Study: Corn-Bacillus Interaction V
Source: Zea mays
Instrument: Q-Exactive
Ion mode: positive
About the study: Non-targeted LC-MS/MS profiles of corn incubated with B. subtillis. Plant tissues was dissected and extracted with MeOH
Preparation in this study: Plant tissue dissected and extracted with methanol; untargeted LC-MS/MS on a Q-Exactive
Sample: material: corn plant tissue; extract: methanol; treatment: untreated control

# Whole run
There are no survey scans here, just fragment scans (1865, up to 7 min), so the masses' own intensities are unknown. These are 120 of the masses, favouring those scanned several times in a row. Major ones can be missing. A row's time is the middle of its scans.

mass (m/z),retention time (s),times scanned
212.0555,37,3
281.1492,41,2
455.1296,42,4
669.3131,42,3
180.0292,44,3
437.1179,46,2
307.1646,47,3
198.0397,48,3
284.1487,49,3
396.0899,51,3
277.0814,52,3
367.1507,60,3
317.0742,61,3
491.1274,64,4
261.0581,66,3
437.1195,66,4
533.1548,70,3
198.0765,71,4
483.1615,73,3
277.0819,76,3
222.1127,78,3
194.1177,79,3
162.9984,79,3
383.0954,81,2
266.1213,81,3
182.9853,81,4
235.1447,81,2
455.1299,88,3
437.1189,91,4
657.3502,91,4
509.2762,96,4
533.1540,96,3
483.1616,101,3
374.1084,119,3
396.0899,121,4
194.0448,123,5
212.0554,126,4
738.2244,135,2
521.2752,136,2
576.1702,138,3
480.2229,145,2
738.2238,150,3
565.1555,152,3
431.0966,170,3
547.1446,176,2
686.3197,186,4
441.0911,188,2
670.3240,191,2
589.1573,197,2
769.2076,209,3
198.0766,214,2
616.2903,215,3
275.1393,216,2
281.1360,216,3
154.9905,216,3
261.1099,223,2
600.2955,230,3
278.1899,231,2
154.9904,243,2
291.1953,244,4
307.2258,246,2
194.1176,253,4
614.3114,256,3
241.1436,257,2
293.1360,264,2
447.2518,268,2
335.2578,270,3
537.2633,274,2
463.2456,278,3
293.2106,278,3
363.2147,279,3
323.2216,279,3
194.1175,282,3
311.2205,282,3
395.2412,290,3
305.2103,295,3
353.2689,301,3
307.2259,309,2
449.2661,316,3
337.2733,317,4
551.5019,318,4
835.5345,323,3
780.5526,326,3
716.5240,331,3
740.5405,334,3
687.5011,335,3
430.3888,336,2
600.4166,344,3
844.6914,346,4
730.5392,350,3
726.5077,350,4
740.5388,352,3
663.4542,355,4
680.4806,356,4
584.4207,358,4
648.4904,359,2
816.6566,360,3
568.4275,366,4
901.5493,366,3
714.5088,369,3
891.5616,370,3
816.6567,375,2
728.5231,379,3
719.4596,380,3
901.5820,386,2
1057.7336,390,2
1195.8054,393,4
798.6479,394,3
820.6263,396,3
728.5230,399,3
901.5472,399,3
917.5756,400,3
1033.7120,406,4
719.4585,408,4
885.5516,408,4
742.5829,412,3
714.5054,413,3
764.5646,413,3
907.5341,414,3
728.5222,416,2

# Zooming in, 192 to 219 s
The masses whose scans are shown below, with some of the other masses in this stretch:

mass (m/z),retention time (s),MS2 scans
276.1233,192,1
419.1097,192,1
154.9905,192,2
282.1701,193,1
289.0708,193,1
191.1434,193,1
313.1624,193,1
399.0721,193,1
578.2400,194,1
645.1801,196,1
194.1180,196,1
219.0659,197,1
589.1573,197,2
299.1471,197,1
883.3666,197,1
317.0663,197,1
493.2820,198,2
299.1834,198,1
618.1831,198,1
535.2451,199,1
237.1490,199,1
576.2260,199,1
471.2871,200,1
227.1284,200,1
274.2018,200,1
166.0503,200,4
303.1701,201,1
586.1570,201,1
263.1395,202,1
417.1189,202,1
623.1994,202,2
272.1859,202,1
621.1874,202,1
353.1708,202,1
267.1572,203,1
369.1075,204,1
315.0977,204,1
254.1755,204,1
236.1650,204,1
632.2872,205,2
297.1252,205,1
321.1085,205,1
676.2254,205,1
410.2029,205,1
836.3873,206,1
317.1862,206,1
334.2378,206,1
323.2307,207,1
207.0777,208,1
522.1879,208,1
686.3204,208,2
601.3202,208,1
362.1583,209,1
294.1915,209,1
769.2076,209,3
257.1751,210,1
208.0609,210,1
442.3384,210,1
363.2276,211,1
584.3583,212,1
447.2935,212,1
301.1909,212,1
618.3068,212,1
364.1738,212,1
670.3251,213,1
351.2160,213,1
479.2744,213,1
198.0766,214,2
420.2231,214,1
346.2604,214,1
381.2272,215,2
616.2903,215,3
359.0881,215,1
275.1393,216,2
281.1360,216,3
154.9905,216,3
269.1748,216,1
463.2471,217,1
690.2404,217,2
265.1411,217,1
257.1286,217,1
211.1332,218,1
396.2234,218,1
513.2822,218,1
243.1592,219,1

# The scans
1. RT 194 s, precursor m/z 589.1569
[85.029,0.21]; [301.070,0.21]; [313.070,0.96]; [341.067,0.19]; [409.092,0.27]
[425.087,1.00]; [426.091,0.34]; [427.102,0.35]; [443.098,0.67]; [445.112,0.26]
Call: Ion formula probably C28H29O14+.
Assigned peaks:
- 85.029 C4H5O2+
- 301.070 C16H13O6+
- 313.070 C17H13O6+
- 341.067 C18H13O7+
- 409.092 C22H17O8+
- 425.087 C22H17O9+
- 427.102 C22H19O9+
- 443.098 C22H19O10+
- 445.112 C22H21O10+

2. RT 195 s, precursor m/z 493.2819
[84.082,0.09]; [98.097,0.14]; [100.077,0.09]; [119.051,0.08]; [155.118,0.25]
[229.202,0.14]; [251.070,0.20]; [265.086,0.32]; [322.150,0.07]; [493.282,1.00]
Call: [M+H]+ of C28H36N4O4; a weak lead is O=C1C2c3cc(ccc3OC2c2ccc(O)cc2)C2CC(O)=NCCCN1CCCCNCCCN2 or something close to it.
Assigned peaks:
- 84.082 C5H10N+
- 98.097 C6H12N+
- 100.077 C5H10NO+
- 155.118 C8H15N2O+
- 229.202 C11H25N4O+
- 251.070 C16H11O3+
- 265.086 C17H13O3+
- 493.282 C28H37N4O4+ precursor
Chance of each structure for C28H36N4O4 [M+H]+:
- O=C1C2c3cc(ccc3OC2c2ccc(O)cc2)C2CC(O)=NCCCN1CCCCNCCCN2 35%
- O=C1CC2NCCCNCCCCN(CCCN1)C(=O)C=Cc1ccc(O)c(c1)Oc1ccc2cc1 12%
- O=C1CC2NCCCNCCCCN(CCCN1)C(=O)C1c3c(cccc32)OC1c1ccc(O)cc1 11%
- O=C1CC2NCCCCNCCCN(CCCN1)C(=O)C1c3cc2ccc3OC1c1ccc(O)cc1 6%
- none of these 36%

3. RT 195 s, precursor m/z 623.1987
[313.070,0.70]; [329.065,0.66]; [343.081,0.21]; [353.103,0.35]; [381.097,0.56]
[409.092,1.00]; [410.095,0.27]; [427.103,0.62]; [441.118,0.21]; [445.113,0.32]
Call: Ion C29H35O15+, likely [M+H]+ of C29H34O15; structure open. Class: Flavonoids.
Assigned peaks:
- 313.070 C17H13O6+
- 329.065 C17H13O7+
- 343.081 C18H15O7+
- 353.103 C20H17O6+
- 381.097 C21H17O7+
- 427.103 C22H19O9+
- 441.118 C23H21O9+
- 445.113 C22H21O10+

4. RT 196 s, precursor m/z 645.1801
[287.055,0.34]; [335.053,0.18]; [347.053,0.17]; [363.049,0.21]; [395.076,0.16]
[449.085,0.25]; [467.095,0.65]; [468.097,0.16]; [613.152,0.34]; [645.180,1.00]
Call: Ion formula probably C29H34NaO15+.
Assigned peaks:
- 287.055 C15H11O6+
- 363.049 C18H12NaO7+
- 449.085 C22H18NaO9+
- 467.095 C22H20NaO10+
- 613.152 C28H30NaO14+
- 645.180 C29H34NaO15+ precursor

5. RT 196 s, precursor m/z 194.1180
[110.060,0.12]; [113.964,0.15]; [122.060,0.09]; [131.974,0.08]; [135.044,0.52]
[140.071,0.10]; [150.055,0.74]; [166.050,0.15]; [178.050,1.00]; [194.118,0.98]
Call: Ion C11H16NO2+, likely [M+H]+ of C11H15NO2; structure open.
Assigned peaks:
- 110.060 C6H8NO+
- 122.060 C7H8NO+
- 135.044 C8H7O2+
- 140.071 C7H10NO2+
- 150.055 C8H8NO2+
- 194.118 C11H16NO2+ precursor

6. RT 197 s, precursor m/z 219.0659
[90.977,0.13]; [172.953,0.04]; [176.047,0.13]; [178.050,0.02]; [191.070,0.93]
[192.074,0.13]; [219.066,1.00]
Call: Ion C12H11O4+, likely [M+H]+ of C12H10O4; structure open. A better scan would help confirm this.
Assigned peaks:
- 176.047 C10H8O3+•
- 191.070 C11H11O3+
- 219.066 C12H11O4+ precursor
Chance of each structure for C12H10O4 [M+H]+:
- 4-hydroxy-7-methoxy-3-methylnaphthalene-1,2-dione, COc1ccc2c(c1)C(=O)C(=O)C(C)=C2O 7%
- 5-hydroxy-2-methoxy-7-methylnaphthalene-1,4-dione, COC1=CC(=O)c2c(O)cc(C)cc2C1=O 4%
- 8-Hydroxy-2-methoxy-6-methyl-1,4-naphthoquinone, COC1=CC(=O)c2cc(C)cc(O)c2C1=O 4%
- none of these 85%

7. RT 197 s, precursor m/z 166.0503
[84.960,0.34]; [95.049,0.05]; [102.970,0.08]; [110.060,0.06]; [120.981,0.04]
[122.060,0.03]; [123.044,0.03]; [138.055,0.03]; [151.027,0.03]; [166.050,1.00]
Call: Probably not a sample metabolite as such: calcium adduct ion, CaC2H12N3O3+.

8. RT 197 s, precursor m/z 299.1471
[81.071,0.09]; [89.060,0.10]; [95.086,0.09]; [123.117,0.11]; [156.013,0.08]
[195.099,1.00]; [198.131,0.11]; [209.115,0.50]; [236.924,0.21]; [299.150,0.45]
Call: By mass alone: 123.117 C9H15+, 95.086 C7H11+, 89.060 C4H9O2+, 81.071 C6H9+. No formula scored well. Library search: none.

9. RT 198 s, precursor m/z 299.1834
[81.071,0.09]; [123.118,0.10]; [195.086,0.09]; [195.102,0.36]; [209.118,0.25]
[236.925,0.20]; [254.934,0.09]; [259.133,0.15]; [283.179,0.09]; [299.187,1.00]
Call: By mass alone: 81.071 C6H9+. No formula scored well. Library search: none.

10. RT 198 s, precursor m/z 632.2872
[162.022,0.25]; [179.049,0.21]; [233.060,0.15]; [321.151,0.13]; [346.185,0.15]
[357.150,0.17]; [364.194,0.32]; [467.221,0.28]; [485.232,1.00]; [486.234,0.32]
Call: Ion C28H46N3O11S+, likely [M+H]+ of C28H45N3O11S; structure open. Class: Carboxylic acids and derivatives. A better scan would help confirm this.
Assigned peaks:
- 162.022 C5H8NO3S+
- 321.151 C18H25O3S+
- 485.232 C23H37N2O7S+

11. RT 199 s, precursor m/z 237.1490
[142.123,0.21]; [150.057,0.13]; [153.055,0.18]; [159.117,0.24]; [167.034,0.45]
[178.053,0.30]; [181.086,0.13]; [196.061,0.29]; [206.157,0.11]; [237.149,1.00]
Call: The ion is C14H21O3+. A better scan would help confirm this.

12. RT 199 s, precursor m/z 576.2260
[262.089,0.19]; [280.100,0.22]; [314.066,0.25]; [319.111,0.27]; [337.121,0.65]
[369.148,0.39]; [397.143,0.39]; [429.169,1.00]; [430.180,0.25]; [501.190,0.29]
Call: No formula scored well. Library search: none.

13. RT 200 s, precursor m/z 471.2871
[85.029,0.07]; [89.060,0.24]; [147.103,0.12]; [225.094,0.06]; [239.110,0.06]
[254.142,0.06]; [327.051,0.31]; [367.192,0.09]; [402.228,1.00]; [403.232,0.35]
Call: By mass alone: 89.060 C4H9O2+, 85.029 C4H5O2+. Often a marker: 89.060 (polyethylene glycol unit); isomers are possible. No formula scored well. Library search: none.

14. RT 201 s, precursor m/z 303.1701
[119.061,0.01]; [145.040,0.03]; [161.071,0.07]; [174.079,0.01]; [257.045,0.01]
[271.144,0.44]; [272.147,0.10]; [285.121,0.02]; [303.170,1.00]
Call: Neutral losses: CH4O to 271.144. Tentative formulas, best first: C17H23N2O3+ 0.70. The first would be C17H22N2O3 as [M+H]+. Assuming C17H23N2O3+: peaks explained: 271.144 C16H19N2O2+, 161.071 C9H9N2O+, 145.040 C8H5N2O+. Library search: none.

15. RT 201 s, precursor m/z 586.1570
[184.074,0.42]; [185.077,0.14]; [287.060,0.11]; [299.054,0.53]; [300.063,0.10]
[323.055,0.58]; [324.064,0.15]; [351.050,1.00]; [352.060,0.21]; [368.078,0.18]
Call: Tentative formulas, best first: C28H28NO13+ 0.22. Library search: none.

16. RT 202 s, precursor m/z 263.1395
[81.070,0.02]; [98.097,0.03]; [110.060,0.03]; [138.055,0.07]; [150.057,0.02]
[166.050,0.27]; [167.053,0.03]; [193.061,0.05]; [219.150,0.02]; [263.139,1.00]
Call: Ion formula probably C14H19N2O3+. A better scan would help confirm this.
Assigned peaks:
- 81.070 C6H9+
- 98.097 C6H12N+
- 110.060 C6H8NO+
- 138.055 C7H8NO2+
- 166.050 C8H8NO3+
- 193.061 C9H9N2O3+
- 219.150 C13H19N2O+
- 263.139 C14H19N2O3+ precursor
Chance of each structure for C14H18N2O3 [M+H]+:
- Methohexital, C=CCC1(C(C)C#CCC)C(=O)NC(=O)N(C)C1=O 35%
- none of these 65%

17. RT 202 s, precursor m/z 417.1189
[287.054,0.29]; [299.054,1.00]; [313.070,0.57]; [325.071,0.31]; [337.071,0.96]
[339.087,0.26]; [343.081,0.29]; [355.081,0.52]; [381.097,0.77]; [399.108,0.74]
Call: [M+H]+ of C21H20O9; a weak lead is CC1OC(c2c(O)cc(O)c3c(=O)cc(-c4ccc(O)c(O)c4)oc23)CC(O)C1O or something close to it. Class: Flavonoids.
Assigned peaks:
- 287.054 C15H11O6+
- 299.054 C16H11O6+
- 313.070 C17H13O6+
- 325.071 C18H13O6+
- 337.071 C19H13O6+
- 339.087 C19H15O6+
- 343.081 C18H15O7+
- 355.081 C19H15O7+
- 381.097 C21H17O7+
- 399.108 C21H19O8+
Chance of each structure for C21H20O9 [M+H]+:
- CC1OC(c2c(O)cc(O)c3c(=O)cc(-c4ccc(O)c(O)c4)oc23)CC(O)C1O 13%
- CC1OC(c2c(O)cc3oc(-c4ccc(O)c(O)c4)cc(=O)c3c2O)CC(O)C1O 4%
- none of these 83%

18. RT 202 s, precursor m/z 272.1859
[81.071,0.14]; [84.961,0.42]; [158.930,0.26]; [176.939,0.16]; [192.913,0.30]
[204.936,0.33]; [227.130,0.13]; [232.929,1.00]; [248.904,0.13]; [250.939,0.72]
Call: Reads as inorganic or metal-containing ion.

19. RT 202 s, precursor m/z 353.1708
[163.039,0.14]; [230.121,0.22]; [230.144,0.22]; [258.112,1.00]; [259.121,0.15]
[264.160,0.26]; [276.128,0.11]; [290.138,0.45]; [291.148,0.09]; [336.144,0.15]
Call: Ion formula probably C17H25N2O6+.
Assigned peaks:
- 163.039 C9H7O3+
- 258.112 C15H16NO3+
- 259.121 C15H17NO3+•
- 264.160 C15H22NO3+
- 290.138 C16H20NO4+
- 336.144 C17H22NO6+

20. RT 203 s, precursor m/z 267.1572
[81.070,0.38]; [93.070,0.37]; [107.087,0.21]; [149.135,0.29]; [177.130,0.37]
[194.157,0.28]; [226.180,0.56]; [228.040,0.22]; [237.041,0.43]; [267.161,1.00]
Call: By mass alone: 93.070 C7H9+, 81.070 C6H9+. No formula scored well. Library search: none.

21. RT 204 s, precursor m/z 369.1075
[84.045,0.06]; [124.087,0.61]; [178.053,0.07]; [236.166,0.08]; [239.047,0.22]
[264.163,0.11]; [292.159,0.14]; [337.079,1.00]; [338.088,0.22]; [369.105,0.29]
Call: By mass alone: 84.045 C4H6NO+. No formula scored well. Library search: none.

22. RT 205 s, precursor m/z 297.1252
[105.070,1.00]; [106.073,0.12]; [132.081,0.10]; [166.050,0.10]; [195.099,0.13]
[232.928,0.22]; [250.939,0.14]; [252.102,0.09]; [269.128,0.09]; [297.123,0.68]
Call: Ion C17H17N2O3+, likely [M+H]+ of C17H16N2O3; structure open.
Assigned peaks:
- 105.070 C8H9+
- 132.081 C9H10N+
- 166.050 C8H8NO3+
- 252.102 C16H14NO2+
- 269.128 C16H17N2O2+
- 297.123 C17H17N2O3+ precursor

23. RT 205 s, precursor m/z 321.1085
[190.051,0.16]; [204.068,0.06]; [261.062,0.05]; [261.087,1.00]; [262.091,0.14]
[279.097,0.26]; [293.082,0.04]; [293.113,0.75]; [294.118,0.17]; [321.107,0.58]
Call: Ion C15H17N2O6+, likely [M+H]+ of C15H16N2O6; structure open.
Assigned peaks:
- 190.051 C10H8NO3+
- 261.087 C13H13N2O4+
- 279.097 C13H15N2O5+
- 293.113 C14H17N2O5+
- 321.107 C15H17N2O6+ precursor

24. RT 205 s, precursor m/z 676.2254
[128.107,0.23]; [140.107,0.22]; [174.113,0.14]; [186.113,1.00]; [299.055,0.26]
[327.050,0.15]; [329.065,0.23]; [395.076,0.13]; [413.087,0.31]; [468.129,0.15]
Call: Ion formula probably C32H38NO15+.
Assigned peaks:
- 128.107 C7H14NO+
- 140.107 C8H14NO+
- 174.113 C8H16NO3+
- 186.113 C9H16NO3+
- 299.055 C16H11O6+
- 327.050 C17H11O7+
- 329.065 C17H13O7+
- 395.076 C21H15O8+
- 413.087 C21H17O9+
- 468.129 C24H22NO9+

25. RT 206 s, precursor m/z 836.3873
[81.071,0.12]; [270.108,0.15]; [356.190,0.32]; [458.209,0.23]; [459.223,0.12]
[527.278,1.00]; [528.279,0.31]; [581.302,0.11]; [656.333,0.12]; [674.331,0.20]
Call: By mass alone: 81.071 C6H9+. No formula scored well. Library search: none.

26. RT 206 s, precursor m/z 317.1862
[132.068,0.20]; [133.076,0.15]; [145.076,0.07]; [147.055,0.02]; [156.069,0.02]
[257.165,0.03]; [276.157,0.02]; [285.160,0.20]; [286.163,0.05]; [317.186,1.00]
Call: Ion C18H25N2O3+, likely [M+H]+ of C18H24N2O3; structure open.
Assigned peaks:
- 132.068 C8H8N2+•
- 133.076 C8H9N2+
- 145.076 C9H9N2+
- 147.055 C8H7N2O+
- 257.165 C16H21N2O+
- 285.160 C17H21N2O2+
- 317.186 C18H25N2O3+ precursor
Chance of each structure for C18H24N2O3 [M+H]+:
- Amquinate, CCCc1cc2c(O)c(C(=O)OC)cnc2cc1N(CC)CC 46%
- none of these 54%

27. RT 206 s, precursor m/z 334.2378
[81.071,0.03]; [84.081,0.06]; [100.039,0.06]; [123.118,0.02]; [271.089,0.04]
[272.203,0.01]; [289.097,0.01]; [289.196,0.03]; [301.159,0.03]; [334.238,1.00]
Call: Ion formula probably C20H32NO3+.

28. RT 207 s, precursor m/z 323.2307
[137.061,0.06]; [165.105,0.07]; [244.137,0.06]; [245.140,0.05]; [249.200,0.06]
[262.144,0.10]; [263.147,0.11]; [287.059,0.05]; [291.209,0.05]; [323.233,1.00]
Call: No formula scored well. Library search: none.

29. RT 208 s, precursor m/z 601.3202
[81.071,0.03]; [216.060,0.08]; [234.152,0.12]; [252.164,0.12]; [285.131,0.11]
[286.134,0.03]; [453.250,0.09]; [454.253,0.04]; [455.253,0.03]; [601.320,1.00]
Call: By mass alone: 81.071 C6H9+. No formula scored well. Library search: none.

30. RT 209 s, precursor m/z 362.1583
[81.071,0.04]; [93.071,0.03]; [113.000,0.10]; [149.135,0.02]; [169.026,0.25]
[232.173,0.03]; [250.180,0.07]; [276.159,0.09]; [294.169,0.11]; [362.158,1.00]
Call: Neutral losses: C3H2O3 to 276.159. By mass alone: 93.071 C7H9+, 81.071 C6H9+. No formula scored well. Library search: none.

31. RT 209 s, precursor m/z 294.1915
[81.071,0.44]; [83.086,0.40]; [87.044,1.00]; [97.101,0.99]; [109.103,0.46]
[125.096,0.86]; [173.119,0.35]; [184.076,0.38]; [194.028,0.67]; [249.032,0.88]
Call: By mass alone: 97.101 C7H13+, 87.044 C4H7O2+, 83.086 C6H11+, 81.071 C6H9+. No formula scored well. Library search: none.

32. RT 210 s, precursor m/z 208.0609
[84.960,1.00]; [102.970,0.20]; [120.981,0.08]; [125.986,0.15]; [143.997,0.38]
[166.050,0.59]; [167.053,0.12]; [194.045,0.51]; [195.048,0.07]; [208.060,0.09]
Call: Probably not a sample metabolite as such: calcium adduct ion, CaC4H14N3O4+.

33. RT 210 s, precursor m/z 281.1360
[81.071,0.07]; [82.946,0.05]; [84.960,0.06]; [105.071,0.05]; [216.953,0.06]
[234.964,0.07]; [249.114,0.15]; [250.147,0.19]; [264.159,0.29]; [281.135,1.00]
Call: The ion is C13H22NaO5+. A better scan would help confirm this.

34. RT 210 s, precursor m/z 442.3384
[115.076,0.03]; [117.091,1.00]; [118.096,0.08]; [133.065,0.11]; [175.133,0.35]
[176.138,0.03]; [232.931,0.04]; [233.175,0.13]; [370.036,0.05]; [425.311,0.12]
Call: [M+NH4]+ of C21H44O8, probably PPG (7), CC(O)COC(C)COC(C)COC(C)COC(C)COC(C)COC(C)CO. Class: Organooxygen compounds.
Assigned peaks:
- 117.091 C6H13O2+
- 133.065 C9H9O+
- 175.133 C9H19O3+
- 233.175 C12H25O4+
- 425.311 C21H45O8+
Chance of each structure for C21H44O8 [M+NH4]+:
- PPG (7), CC(O)COC(C)COC(C)COC(C)COC(C)COC(C)COC(C)CO 73%
- CC(O)COCC(C)OCC(C)OCC(C)OCC(C)OCC(C)OCC(C)O 4%
- none of these 23%

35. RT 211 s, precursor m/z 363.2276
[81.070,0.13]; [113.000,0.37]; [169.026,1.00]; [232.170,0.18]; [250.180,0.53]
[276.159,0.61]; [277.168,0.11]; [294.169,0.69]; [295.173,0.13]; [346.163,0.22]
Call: By mass alone: 81.070 C6H9+. No formula scored well. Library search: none.

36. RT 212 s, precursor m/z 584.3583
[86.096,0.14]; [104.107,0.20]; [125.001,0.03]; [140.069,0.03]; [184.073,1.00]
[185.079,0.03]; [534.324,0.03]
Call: By mass alone: 104.107 C5H14NO+, 86.096 C5H12N+. Often a marker: 104.107 (choline); isomers are possible. No formula scored well. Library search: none.

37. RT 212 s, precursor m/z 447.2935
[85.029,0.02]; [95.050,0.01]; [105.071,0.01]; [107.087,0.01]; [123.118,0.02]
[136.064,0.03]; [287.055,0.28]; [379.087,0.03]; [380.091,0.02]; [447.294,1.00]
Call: Elutes with scan 34, and together they fit one molecule, C21H44O8, as [M+NH4]+ there and [M+Na]+ here. So this ion is probably C21H44NaO8+.

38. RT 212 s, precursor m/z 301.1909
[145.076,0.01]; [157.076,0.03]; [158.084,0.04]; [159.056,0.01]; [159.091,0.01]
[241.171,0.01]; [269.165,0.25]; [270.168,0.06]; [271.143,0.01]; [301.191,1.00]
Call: Ion formula probably C18H25N2O2+.
Assigned peaks:
- 157.076 C10H9N2+
- 158.084 C10H10N2+•
- 159.056 C9H7N2O+
- 269.165 C17H21N2O+
- 301.191 C18H25N2O2+ precursor

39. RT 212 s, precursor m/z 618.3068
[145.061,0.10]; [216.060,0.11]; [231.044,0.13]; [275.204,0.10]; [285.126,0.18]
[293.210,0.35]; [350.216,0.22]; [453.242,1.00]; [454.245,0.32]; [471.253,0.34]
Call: Ion formula probably C28H48N3O10S+.
Assigned peaks:
- 145.061 C5H9N2O3+
- 216.060 C11H10N3S+
- 275.204 C15H31O2S+
- 293.210 C18H29O3+
- 471.253 C23H39N2O6S+
Chance of each structure for C28H47N3O10S [M+H]+:
- CCCCCC(O)C(C=CC(=O)CCCCCCCC(=O)O)SCC(NC(=O)CCC(N)C(=O)O)C(=O)NCC(=O)O (in silico) 13%
- none of these 87%

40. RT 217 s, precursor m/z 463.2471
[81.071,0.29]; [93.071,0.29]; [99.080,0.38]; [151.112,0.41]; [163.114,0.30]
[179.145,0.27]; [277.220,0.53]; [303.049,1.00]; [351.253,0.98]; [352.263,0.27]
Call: By mass alone: 93.071 C7H9+, 81.071 C6H9+. No formula scored well. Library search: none.

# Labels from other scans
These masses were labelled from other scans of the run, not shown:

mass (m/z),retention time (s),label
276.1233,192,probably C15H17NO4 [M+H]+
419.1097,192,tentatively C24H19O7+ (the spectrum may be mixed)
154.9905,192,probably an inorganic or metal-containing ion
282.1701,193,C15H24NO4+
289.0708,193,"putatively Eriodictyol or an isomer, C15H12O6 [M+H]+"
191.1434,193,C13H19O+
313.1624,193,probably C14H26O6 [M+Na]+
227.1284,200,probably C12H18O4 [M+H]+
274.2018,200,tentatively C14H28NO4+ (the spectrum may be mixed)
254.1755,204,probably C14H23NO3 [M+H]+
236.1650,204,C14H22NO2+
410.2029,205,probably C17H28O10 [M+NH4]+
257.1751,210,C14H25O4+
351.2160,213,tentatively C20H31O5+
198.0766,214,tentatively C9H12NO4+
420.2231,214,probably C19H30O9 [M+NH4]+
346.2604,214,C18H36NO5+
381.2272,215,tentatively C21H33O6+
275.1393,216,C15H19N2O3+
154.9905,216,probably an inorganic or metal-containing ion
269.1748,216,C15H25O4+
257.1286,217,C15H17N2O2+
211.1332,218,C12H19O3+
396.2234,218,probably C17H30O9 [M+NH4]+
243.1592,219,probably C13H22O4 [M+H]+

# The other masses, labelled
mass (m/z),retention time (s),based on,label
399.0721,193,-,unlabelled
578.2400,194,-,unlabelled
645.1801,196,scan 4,tentatively C29H34NaO15+
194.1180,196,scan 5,probably C11H15NO2 [M+H]+
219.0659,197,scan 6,probably C12H10O4 [M+H]+
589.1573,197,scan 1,tentatively C28H29O14+
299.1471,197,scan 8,unlabelled
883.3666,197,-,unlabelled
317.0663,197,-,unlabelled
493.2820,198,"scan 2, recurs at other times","tentatively O=C1C2c3cc(ccc3OC2c2ccc(O)cc2)C2CC(O)=NCCCN1CCCCNCCCN2 or an isomer, C28H36N4O4 [M+H]+ (perhaps background, or a peak's tail)"
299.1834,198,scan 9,unlabelled
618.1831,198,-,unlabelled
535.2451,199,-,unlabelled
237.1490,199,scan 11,probably C14H21O3+
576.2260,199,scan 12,unlabelled
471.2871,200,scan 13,unlabelled
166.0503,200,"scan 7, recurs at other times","probably a calcium adduct ion (perhaps background, or a peak's tail)"
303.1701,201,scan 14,unlabelled
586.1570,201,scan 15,unlabelled
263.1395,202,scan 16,tentatively C14H19N2O3+
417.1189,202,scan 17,"tentatively CC1OC(c2c(O)cc(O)c3c(=O)cc(-c4ccc(O)c(O)c4)oc23)CC(O)C1O or an isomer, C21H20O9 [M+H]+"
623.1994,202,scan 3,probably C29H34O15 [M+H]+
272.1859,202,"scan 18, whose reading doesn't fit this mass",unlabelled
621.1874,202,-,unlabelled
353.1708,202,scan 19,tentatively C17H25N2O6+
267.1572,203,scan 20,unlabelled
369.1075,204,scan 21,unlabelled
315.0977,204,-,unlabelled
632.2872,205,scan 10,probably C28H45N3O11S [M+H]+
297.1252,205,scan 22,probably C17H16N2O3 [M+H]+
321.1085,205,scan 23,probably C15H16N2O6 [M+H]+
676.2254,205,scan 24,tentatively C32H38NO15+
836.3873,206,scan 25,unlabelled
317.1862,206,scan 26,probably C18H24N2O3 [M+H]+
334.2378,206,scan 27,tentatively C20H32NO3+
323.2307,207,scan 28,unlabelled
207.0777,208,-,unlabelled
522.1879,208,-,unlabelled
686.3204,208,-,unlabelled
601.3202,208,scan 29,unlabelled
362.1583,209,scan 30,unlabelled
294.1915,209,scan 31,unlabelled
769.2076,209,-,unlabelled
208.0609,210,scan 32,probably a calcium adduct ion
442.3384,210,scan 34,"likely PPG (7), C21H44O8 [M+NH4]+, usually a lab contaminant"
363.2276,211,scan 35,unlabelled
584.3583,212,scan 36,unlabelled
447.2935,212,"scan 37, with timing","probably [M+Na]+ of the molecule that gives 442.3384 (likely PPG (7)), usually a lab contaminant"
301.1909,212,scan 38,tentatively C18H25N2O2+
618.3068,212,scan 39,tentatively C28H48N3O10S+
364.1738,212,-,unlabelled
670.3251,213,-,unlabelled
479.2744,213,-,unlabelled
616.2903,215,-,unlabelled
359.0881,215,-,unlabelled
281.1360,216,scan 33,probably C13H22NaO5+
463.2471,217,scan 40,unlabelled
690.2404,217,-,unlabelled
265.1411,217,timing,probably [M+Na]+ of the molecule that gives 243.1592 (C13H22O4)
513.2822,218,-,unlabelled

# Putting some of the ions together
- At 210 s, 2 masses probably come from one molecule, likely PPG (7) (C21H44O8), usually a lab contaminant: 442.3384 [M+NH4]+ and 447.2935 [M+Na]+.
- At 219 s, 2 masses probably come from one molecule, C13H22O4: 243.1592 [M+H]+ and 265.1411 [M+Na]+.